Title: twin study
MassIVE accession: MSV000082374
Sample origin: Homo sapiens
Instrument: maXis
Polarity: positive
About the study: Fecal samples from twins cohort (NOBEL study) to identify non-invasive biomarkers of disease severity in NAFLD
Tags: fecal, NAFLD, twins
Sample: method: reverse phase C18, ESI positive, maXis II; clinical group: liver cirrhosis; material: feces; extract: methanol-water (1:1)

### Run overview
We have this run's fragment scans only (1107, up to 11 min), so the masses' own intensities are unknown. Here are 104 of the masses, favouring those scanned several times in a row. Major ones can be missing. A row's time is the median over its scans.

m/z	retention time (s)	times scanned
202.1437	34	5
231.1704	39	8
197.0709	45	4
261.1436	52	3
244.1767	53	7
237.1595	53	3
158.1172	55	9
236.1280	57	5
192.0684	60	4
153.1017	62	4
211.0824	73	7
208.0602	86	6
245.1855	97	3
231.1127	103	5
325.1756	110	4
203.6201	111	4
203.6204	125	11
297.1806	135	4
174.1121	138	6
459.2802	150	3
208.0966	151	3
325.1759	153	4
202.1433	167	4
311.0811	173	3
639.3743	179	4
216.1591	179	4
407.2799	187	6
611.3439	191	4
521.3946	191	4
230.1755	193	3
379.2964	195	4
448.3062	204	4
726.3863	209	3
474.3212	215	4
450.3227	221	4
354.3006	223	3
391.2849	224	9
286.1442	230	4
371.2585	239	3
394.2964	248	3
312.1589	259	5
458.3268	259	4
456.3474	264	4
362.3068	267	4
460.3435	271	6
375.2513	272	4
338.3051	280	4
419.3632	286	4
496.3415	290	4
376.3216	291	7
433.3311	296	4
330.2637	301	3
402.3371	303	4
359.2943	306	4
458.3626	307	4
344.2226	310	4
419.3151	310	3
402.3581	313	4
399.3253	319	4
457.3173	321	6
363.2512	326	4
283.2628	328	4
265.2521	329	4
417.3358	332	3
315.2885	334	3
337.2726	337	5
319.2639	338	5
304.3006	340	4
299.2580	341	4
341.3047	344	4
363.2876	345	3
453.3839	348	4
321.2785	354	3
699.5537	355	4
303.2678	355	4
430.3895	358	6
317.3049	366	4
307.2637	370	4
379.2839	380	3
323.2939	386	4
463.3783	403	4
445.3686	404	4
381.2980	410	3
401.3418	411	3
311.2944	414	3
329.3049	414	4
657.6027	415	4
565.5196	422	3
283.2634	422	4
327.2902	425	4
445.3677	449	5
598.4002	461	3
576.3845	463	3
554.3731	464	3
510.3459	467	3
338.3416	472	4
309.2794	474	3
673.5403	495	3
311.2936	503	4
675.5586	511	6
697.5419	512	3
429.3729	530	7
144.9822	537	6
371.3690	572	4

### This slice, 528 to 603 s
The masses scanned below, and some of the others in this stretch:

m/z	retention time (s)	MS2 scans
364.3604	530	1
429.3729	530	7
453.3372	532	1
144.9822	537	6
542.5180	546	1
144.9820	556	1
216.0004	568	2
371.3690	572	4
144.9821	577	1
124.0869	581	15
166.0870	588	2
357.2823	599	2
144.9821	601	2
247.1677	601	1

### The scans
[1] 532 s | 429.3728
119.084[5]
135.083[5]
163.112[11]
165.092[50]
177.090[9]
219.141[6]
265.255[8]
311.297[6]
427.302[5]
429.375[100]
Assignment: Low-mass fragments fit 163.112 C11H15O+, 119.084 C9H11+. No formula scored well. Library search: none.

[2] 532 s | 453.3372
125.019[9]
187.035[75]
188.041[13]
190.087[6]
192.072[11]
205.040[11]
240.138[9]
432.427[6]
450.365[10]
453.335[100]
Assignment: Best ion formula, uncertain: C30H45O3+. A better scan would help confirm this. Much of the strong signal is not assigned to this ion.

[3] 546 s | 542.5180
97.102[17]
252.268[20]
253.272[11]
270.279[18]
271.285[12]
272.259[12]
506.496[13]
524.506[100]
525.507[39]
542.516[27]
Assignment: Precursor loses H2O to 524.506, 2 H2O to 506.496. Low-mass fragments fit 97.102 C7H13+. No formula scored well. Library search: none.

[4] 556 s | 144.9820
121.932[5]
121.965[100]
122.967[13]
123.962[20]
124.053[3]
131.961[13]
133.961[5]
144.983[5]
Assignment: Likely inorganic or metal-containing ion.

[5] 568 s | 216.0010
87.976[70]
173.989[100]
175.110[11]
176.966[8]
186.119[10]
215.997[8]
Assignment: Best ion formula, uncertain: C8H11BrNO+. A better scan would help confirm this. Much of the strong signal is not assigned to this ion.

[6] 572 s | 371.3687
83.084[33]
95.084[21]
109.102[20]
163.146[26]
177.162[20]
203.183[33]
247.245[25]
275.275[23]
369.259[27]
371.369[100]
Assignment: Low-mass fragments fit 83.084 C6H11+. No formula scored well. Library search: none.

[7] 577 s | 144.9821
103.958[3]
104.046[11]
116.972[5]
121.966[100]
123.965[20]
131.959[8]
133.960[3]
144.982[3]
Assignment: Likely inorganic or metal-containing ion.

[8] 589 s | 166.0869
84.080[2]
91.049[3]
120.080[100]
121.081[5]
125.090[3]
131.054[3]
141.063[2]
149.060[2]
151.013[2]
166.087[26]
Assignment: Tentatively Phenylalanine, NC(Cc1ccccc1)C(=O)O (C9H11NO2, [M+H]+). A better scan would help confirm this.
Structure candidates for C9H11NO2 [M+H]+, most likely first:
  Phenylalanine, NC(Cc1ccccc1)C(=O)O, p=0.64
  other, p=0.36
Fragment ions:
  120.080 = C8H10N+ (loss of CH2O2)
  166.087 = C9H12NO2+ (precursor)

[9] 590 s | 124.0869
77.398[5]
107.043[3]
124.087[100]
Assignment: Composition C6H10N3+; not identified further. A better scan would help confirm this.

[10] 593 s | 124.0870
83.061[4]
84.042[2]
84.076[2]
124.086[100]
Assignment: Composition C6H10N3+; not identified further.

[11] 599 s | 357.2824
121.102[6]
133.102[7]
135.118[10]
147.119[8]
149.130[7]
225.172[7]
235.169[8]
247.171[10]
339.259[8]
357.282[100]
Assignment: No formula scored well. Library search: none.

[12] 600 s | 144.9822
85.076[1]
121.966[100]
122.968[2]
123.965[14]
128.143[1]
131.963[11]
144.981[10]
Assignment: Likely inorganic or metal-containing ion.

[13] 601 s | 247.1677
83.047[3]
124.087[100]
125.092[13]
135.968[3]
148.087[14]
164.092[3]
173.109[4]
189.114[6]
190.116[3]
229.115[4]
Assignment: Best ion formula, uncertain: C12H19N6+.
Fragment ions:
  124.087 = C6H10N3+
  148.087 = C8H10N3+ (loss of C4H9N3)

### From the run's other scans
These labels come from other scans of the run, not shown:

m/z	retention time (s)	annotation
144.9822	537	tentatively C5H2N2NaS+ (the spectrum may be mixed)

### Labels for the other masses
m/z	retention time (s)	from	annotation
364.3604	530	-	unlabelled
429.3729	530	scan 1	unlabelled
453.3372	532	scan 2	tentatively C30H45O3+ (the spectrum may be mixed)
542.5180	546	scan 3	unlabelled
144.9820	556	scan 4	probably an inorganic or metal-containing ion
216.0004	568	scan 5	tentatively C8H11BrNO+ (the spectrum may be mixed)
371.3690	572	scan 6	unlabelled
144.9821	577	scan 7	probably an inorganic or metal-containing ion
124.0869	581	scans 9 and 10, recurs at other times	probably C6H10N3+ (perhaps background, or a peak's tail)
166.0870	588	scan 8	tentatively Phenylalanine, C9H11NO2 [M+H]+
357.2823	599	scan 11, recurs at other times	unlabelled (perhaps background, or a peak's tail)
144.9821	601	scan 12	probably an inorganic or metal-containing ion
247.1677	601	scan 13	tentatively C12H19N6+